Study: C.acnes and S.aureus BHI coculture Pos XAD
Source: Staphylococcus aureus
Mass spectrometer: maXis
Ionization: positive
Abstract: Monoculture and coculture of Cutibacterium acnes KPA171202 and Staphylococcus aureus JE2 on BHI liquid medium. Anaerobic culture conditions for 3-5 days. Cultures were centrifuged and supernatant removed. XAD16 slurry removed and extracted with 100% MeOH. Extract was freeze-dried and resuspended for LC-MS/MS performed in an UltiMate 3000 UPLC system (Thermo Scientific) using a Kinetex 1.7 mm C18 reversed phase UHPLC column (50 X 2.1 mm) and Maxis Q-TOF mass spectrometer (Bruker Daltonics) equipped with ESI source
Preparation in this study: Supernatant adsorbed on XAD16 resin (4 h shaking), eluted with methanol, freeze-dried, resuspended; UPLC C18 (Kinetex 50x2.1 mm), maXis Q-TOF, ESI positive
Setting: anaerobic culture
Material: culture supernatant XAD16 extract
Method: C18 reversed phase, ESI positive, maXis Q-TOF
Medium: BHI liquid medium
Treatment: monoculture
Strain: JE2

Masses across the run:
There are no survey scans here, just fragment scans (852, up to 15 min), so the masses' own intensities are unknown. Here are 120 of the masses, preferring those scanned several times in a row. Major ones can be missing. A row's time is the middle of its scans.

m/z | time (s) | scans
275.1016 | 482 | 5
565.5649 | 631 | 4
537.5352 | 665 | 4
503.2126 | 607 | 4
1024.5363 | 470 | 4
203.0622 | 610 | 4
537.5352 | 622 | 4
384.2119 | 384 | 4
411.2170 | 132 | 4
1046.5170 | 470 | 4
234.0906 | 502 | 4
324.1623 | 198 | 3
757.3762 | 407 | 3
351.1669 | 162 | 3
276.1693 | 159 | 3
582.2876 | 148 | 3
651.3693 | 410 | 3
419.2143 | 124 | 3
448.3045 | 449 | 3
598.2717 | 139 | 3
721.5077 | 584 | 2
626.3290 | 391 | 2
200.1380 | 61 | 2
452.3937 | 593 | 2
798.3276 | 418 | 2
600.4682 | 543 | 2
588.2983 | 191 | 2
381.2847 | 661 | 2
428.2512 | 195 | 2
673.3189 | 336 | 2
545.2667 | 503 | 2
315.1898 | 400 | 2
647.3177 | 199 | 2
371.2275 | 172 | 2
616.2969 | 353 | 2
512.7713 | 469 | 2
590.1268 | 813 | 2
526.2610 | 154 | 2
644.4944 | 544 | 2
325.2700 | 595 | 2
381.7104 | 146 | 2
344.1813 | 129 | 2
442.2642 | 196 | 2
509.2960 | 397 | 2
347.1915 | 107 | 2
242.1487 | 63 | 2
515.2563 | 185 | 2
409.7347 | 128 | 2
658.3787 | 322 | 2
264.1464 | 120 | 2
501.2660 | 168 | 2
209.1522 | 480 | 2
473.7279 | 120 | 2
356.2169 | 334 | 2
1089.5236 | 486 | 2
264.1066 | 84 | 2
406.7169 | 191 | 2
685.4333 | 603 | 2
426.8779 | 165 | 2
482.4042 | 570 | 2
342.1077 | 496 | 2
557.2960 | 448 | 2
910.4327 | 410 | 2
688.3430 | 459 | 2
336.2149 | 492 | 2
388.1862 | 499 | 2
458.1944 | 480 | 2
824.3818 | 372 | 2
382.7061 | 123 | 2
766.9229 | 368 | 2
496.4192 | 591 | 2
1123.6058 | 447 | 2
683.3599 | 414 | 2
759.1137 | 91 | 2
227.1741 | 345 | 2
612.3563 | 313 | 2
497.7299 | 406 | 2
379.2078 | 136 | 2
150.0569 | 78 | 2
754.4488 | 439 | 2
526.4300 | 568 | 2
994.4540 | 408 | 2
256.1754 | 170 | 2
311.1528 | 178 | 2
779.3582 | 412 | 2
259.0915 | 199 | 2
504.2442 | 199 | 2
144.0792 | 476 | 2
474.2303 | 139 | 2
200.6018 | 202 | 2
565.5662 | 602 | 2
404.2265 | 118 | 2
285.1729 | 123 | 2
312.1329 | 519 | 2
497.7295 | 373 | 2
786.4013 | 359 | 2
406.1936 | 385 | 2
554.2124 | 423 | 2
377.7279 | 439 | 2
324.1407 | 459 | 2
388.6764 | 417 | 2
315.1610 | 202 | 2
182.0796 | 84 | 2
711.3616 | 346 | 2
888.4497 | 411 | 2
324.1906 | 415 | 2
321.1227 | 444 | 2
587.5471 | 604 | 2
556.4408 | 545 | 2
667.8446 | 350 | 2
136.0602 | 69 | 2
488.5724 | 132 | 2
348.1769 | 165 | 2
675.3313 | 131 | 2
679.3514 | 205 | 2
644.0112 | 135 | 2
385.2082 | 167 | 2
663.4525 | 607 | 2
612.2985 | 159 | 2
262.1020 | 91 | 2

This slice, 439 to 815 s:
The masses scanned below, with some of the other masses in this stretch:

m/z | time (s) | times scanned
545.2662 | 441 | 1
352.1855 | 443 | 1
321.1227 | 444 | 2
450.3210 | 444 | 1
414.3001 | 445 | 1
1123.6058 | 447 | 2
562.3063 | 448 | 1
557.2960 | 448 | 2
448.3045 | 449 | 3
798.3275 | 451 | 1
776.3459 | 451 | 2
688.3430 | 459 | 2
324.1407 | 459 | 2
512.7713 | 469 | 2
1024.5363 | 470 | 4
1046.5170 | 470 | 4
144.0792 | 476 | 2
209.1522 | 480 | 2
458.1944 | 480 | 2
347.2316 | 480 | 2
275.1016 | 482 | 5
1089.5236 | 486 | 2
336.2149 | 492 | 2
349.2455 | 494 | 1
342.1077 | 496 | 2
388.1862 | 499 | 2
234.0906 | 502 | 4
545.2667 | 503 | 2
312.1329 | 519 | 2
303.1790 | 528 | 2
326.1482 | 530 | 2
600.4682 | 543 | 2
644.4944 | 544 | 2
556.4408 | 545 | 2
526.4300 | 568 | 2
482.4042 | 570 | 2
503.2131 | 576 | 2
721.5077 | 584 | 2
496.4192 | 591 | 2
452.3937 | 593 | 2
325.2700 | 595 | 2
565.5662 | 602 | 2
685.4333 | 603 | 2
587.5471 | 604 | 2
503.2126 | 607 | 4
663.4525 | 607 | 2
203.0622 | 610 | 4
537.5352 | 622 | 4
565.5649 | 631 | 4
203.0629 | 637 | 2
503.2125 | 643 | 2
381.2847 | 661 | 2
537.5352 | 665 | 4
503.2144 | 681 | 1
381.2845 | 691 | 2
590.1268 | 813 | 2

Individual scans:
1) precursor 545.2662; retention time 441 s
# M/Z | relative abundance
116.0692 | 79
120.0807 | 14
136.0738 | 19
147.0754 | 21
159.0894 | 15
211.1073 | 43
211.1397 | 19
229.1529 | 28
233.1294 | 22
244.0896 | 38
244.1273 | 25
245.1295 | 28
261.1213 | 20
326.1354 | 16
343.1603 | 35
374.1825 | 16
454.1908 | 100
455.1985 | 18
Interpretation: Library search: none. No confident formula. Fragments with one fitting formula: 120.0807 C8H10N+, 116.0692 C5H10NO2+.

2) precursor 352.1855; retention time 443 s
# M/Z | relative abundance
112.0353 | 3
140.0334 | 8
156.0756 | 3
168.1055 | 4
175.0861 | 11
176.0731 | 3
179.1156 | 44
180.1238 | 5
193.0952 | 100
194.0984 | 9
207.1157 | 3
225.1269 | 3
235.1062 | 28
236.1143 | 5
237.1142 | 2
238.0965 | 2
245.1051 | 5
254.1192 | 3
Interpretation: Fragments: 193.0952 C10H13N2O2+, 179.1156 C10H15N2O+. Best ion formula, uncertain: C17H26N3O5+.

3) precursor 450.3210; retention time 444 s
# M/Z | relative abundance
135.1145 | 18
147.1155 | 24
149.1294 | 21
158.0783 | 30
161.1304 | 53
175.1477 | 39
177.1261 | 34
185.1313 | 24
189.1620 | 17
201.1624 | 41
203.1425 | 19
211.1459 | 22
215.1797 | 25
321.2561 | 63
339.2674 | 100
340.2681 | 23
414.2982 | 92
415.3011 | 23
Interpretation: Tentatively Glycoursodeoxycholic acid, CC(CCC(=O)NCC(=O)O)C1CCC2C3C(O)CC4CC(O)CCC4(C)C3CCC12C (C26H43NO5, [M+H]+). Likely class: Steroids and steroid derivatives.
Structure candidates for C26H43NO5 [M+H]+, most likely first:
  Glycoursodeoxycholic acid, CC(CCC(=O)NCC(=O)O)C1CCC2C3C(O)CC4CC(O)CCC4(C)C3CCC12C, p=0.53
  glycodeoxycholic acid, CC(CCC(=O)NCC(=O)O)C1CCC2C3CCC4CC(O)CCC4(C)C3CC(O)C12C, p=0.03
  none of these, p=0.44

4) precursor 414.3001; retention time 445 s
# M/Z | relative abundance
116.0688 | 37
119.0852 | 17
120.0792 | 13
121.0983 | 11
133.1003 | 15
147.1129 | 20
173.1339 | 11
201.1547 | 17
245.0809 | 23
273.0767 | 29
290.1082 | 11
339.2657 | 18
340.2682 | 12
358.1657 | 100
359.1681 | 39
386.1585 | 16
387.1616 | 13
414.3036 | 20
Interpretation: The ion is C26H40NO3+. Possibly formed in the source. Much of the strong signal is not assigned to this ion.

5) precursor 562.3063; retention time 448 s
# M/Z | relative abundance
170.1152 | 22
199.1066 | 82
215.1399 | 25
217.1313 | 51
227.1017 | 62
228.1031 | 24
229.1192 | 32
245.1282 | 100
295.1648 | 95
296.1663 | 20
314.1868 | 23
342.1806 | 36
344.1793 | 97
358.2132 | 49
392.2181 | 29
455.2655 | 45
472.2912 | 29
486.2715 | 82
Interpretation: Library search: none. No confident formula.

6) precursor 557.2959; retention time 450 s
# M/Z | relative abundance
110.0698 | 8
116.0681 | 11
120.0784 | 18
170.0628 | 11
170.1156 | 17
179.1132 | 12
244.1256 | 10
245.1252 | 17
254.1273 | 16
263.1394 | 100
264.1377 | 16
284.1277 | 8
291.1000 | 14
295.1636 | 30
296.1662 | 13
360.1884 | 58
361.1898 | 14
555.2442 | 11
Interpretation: C29H41N4O7+; most likely C29H40N4O7 as [M+H]+. No structure assigned. A better scan would help confirm this.

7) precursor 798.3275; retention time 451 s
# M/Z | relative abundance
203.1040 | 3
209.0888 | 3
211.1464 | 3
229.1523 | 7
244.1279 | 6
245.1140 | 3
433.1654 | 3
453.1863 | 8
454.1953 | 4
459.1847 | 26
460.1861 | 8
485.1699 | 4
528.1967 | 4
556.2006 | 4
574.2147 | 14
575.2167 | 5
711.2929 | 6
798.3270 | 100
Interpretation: C35H49N7NaO13+; most likely C35H49N7O13 as [M+Na]+. No structure assigned. Likely class: Polypeptides. Another ion of the same compound would help confirm this.

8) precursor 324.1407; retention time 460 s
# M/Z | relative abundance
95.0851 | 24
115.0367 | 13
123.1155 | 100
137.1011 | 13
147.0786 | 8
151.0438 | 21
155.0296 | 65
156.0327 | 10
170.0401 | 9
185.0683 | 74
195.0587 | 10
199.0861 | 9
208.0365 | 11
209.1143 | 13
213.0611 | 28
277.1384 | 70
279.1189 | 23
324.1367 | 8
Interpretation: C14H23NNaO6+; most likely C14H23NO6 as [M+Na]+. No structure assigned.

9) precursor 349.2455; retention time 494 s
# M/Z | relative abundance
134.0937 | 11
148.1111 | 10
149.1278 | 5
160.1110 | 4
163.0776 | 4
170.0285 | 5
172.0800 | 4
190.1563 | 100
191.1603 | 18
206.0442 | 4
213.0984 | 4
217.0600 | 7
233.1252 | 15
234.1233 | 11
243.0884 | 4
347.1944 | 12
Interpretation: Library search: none. Ranked ion formulas (unconfirmed): C20H33N2O3+, score 0.15. Fragments with one fitting formula: 148.1111 C10H14N+.

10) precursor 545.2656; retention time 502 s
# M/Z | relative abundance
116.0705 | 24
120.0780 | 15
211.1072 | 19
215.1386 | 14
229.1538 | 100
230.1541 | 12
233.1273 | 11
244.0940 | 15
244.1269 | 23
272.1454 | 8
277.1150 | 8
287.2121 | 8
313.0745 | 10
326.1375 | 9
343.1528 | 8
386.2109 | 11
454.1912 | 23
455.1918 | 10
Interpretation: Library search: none. No confident formula. Fragments with one fitting formula: 116.0705 C5H10NO2+.

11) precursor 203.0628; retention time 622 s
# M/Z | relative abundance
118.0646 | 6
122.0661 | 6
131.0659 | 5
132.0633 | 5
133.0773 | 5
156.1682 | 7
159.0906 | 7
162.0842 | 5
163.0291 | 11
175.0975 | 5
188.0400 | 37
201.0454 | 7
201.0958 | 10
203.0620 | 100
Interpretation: C11H11N2S+; most likely C11H10N2S as [M+H]+. No structure assigned.

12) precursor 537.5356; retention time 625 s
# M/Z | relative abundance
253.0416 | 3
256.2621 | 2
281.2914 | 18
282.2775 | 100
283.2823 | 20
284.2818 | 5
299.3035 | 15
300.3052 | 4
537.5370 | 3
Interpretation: Peaks explained: 299.3035 C18H39N2O+, 282.2775 C18H36NO+, 281.2914 C18H37N2+. [M+H]+ of C34H68N2O2; a weak lead is N-[2-(hexadecanoylamino)ethyl]hexadecanamide, CCCCCCCCCCCCCCCC(=O)NCCNC(=O)CCCCCCCCCCCCCCC or something close to it. Likely class: Fatty Acyls.

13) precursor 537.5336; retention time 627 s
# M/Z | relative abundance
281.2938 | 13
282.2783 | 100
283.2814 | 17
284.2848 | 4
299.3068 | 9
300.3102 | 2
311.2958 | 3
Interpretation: [M+H]+ of C34H68N2O2; a weak lead is N-[2-(hexadecanoylamino)ethyl]hexadecanamide, CCCCCCCCCCCCCCCC(=O)NCCNC(=O)CCCCCCCCCCCCCCC or something close to it. Likely class: Fatty Acyls. A better scan would help confirm this.

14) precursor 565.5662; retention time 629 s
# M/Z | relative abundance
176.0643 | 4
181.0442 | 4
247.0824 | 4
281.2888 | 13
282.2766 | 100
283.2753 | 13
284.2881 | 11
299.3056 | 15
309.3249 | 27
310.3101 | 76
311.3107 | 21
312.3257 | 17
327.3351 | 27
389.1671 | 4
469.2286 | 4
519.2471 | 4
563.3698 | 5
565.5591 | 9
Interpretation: The ion is C36H73N2O2+. A better scan would help confirm this.

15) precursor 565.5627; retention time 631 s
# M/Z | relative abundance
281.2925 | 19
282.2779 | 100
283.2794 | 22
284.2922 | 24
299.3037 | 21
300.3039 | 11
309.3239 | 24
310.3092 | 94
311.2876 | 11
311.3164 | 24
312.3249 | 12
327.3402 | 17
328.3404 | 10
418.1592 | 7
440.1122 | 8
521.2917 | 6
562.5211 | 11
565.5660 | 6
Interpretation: [M+H]+ of C36H72N2O2; a weak lead is N-[2-(hexadecanoylamino)ethyl]octadecanamide, CCCCCCCCCCCCCCCCCC(=O)NCCNC(=O)CCCCCCCCCCCCCCC or something close to it. A better scan would help confirm this.

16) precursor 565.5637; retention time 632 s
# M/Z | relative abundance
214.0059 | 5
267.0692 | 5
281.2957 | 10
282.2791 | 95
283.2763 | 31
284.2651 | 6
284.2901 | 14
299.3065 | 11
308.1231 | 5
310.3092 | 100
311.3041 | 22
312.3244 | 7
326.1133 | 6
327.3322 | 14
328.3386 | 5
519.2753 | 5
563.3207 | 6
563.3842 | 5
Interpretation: [M+H]+ of C36H72N2O2; a weak lead is N-[2-(hexadecanoylamino)ethyl]octadecanamide, CCCCCCCCCCCCCCCCCC(=O)NCCNC(=O)CCCCCCCCCCCCCCC or something close to it. A better scan would help confirm this.

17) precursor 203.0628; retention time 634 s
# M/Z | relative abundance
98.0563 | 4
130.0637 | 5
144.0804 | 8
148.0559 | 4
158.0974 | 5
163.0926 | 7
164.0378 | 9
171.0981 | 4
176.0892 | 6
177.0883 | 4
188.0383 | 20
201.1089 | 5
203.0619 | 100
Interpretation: Assigned ions: 144.0804 C10H10N+, 130.0637 C9H8N+. C11H11N2S+; most likely C11H10N2S as [M+H]+. No structure assigned.
Structure candidates for C11H10N2S [M+H]+, most likely first:
  2-methylsulfanyl-5-phenylpyrimidine, CSc1ncc(-c2ccccc2)cn1, p=0.13
  none of these, p=0.87

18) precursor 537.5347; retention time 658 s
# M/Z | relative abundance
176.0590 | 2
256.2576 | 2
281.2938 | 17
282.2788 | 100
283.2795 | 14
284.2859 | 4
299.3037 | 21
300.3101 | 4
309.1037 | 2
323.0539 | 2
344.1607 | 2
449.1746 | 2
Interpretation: Best ion formula, uncertain: C34H69N2O2+. A better scan would help confirm this.

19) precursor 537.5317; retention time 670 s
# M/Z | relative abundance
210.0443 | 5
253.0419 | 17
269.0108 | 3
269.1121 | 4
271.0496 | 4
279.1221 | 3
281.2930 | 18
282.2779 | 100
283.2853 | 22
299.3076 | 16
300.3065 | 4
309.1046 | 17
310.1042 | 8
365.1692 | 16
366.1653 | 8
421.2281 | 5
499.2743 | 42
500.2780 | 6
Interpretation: Best ion formula, uncertain: C34H69N2O2+.
Structure candidates for C34H68N2O2 [M+H]+, most likely first:
  N-[2-(hexadecanoylamino)ethyl]hexadecanamide, CCCCCCCCCCCCCCCC(=O)NCCNC(=O)CCCCCCCCCCCCCCC, p=0.31
  none of these, p=0.69

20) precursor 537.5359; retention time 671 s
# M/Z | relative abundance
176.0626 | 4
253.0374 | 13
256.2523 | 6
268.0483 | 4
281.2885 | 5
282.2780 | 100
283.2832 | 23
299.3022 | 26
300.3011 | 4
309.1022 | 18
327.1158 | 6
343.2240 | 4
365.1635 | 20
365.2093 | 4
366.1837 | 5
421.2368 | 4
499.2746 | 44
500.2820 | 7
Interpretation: [M+H]+ of C34H68N2O2; a weak lead is N-[2-(hexadecanoylamino)ethyl]hexadecanamide, CCCCCCCCCCCCCCCC(=O)NCCNC(=O)CCCCCCCCCCCCCCC or something close to it. A better scan would help confirm this.

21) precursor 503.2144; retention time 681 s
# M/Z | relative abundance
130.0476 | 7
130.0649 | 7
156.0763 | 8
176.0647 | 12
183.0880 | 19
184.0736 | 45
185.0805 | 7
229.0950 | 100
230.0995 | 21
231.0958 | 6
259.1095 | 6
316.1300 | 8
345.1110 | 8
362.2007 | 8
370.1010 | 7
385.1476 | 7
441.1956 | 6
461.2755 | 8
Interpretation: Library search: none. No confident formula. Fragments with one fitting formula: 130.0649 C9H8N+.

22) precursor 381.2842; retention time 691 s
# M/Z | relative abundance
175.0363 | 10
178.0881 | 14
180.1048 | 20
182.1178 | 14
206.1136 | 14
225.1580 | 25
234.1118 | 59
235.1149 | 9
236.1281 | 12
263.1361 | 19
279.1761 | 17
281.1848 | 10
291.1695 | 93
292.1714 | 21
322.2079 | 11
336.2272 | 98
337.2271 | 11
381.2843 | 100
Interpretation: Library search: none. No confident formula. Neutral losses: C3H9N to 322.2079.

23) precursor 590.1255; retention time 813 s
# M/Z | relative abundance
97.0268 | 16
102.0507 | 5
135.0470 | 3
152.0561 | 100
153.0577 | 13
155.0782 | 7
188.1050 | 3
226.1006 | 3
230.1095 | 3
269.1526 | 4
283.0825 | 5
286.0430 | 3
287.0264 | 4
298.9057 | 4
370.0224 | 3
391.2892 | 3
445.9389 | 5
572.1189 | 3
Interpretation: C19H25N7O13P+; most likely C19H24N7O13P as [M+H]+. No structure assigned. Likely class: Purine nucleotides.
Structure candidates for C19H24N7O13P [M+H]+, most likely first:
  Nc1nc2c(ncn2C2OC(CO)C(OP(=O)(O)OCC3OC(n4ccc(=O)[nH]c4=O)C(O)C3O)C2O)c(=O)[nH]1, p=0.10
  N=c1nc(O)c2ncn(C3OC(COP(=O)(O)OC4C(O)C(CO)OC4n4ccc(O)nc4=O)C(O)C3O)c2[nH]1, p=0.06
  Nc1nc2c(ncn2C2OC(COP(=O)(O)OC3C(CO)OC(n4ccc(=O)[nH]c4=O)C3O)C(O)C2O)c(=O)[nH]1, p=0.05
  Nc1nc2c(ncn2C2OC(COP(=O)(O)OCC3OC(n4ccc(=O)[nH]c4=O)C(O)C3O)C(O)C2O)c(=O)[nH]1, p=0.04
  none of these, p=0.75

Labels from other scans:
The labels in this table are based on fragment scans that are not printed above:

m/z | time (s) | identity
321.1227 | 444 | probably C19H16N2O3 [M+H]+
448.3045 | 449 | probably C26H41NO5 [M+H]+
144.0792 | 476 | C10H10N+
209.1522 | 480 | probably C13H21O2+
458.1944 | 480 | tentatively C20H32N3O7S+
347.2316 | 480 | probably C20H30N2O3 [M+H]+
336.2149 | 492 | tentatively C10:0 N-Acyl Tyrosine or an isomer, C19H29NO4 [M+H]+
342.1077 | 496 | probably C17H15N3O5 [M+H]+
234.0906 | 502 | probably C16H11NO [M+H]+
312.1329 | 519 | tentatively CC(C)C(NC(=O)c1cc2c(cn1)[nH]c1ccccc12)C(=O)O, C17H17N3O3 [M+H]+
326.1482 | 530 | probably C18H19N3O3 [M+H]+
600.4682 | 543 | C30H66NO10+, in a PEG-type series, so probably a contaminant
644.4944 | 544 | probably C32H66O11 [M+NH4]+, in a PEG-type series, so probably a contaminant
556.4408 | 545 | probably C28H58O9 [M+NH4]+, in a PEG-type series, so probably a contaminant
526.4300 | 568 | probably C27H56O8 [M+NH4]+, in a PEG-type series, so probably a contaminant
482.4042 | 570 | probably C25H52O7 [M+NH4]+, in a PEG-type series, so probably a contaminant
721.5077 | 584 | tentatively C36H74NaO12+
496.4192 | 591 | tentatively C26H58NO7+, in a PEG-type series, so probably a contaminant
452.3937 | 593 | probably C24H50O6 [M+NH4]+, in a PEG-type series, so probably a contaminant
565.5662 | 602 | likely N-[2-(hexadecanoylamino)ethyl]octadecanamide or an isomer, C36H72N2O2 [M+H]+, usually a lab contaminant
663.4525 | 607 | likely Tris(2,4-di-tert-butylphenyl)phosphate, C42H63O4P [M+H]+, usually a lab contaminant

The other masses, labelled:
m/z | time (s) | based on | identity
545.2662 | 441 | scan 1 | unassigned
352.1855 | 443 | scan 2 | tentatively C17H26N3O5+
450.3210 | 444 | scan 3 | tentatively Glycoursodeoxycholic acid, C26H43NO5 [M+H]+
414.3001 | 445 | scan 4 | probably C26H40NO3+ (the spectrum may be mixed)
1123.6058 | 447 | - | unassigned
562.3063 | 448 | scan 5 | unassigned
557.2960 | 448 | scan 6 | probably C29H40N4O7 [M+H]+
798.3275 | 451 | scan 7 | probably C35H49N7O13 [M+Na]+
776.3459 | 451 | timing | probably [M+H]+ of the molecule that gives 798.3275 (C35H49N7O13)
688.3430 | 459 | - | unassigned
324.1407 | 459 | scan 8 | probably C14H23NO6 [M+Na]+
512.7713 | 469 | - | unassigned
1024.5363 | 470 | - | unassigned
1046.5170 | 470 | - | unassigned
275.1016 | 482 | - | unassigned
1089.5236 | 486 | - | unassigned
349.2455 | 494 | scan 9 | unassigned
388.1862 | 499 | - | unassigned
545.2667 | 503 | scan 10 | unassigned
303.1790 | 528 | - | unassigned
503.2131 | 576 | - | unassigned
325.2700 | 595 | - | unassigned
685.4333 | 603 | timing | probably [M+Na]+ of the molecule that gives 663.4525 (likely Tris(2,4-di-tert-butylphenyl)phosphate), usually a lab contaminant
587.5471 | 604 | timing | probably [M+Na]+ of the molecule that gives 565.5662 (likely N-[2-(hexadecanoylamino)ethyl]octadecanamide or an isomer), usually a lab contaminant
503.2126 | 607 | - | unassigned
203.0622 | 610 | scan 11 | probably C11H10N2S [M+H]+
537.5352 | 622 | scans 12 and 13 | tentatively N-[2-(hexadecanoylamino)ethyl]hexadecanamide or an isomer, C34H68N2O2 [M+H]+, usually a lab contaminant
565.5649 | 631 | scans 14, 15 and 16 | tentatively N-[2-(hexadecanoylamino)ethyl]octadecanamide or an isomer, C36H72N2O2 [M+H]+, usually a lab contaminant
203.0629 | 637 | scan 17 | probably C11H10N2S [M+H]+
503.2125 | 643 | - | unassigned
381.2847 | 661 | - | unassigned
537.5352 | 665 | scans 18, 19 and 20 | tentatively N-[2-(hexadecanoylamino)ethyl]hexadecanamide or an isomer, C34H68N2O2 [M+H]+, usually a lab contaminant
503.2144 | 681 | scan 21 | unassigned
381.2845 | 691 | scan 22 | unassigned
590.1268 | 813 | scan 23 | probably C19H24N7O13P [M+H]+

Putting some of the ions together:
- At 451 s, 2 masses probably come from one molecule, C35H49N7O13: 798.3275 [M+Na]+ and 776.3459 [M+H]+.
- At 602 s, 2 masses probably come from one molecule, likely N-[2-(hexadecanoylamino)ethyl]octadecanamide or an isomer (C36H72N2O2), usually a lab contaminant: 565.5662 [M+H]+ and 587.5471 [M+Na]+.
- At 607 s, 2 masses probably come from one molecule, likely Tris(2,4-di-tert-butylphenyl)phosphate (C42H63O4P), usually a lab contaminant: 663.4525 [M+H]+ and 685.4333 [M+Na]+.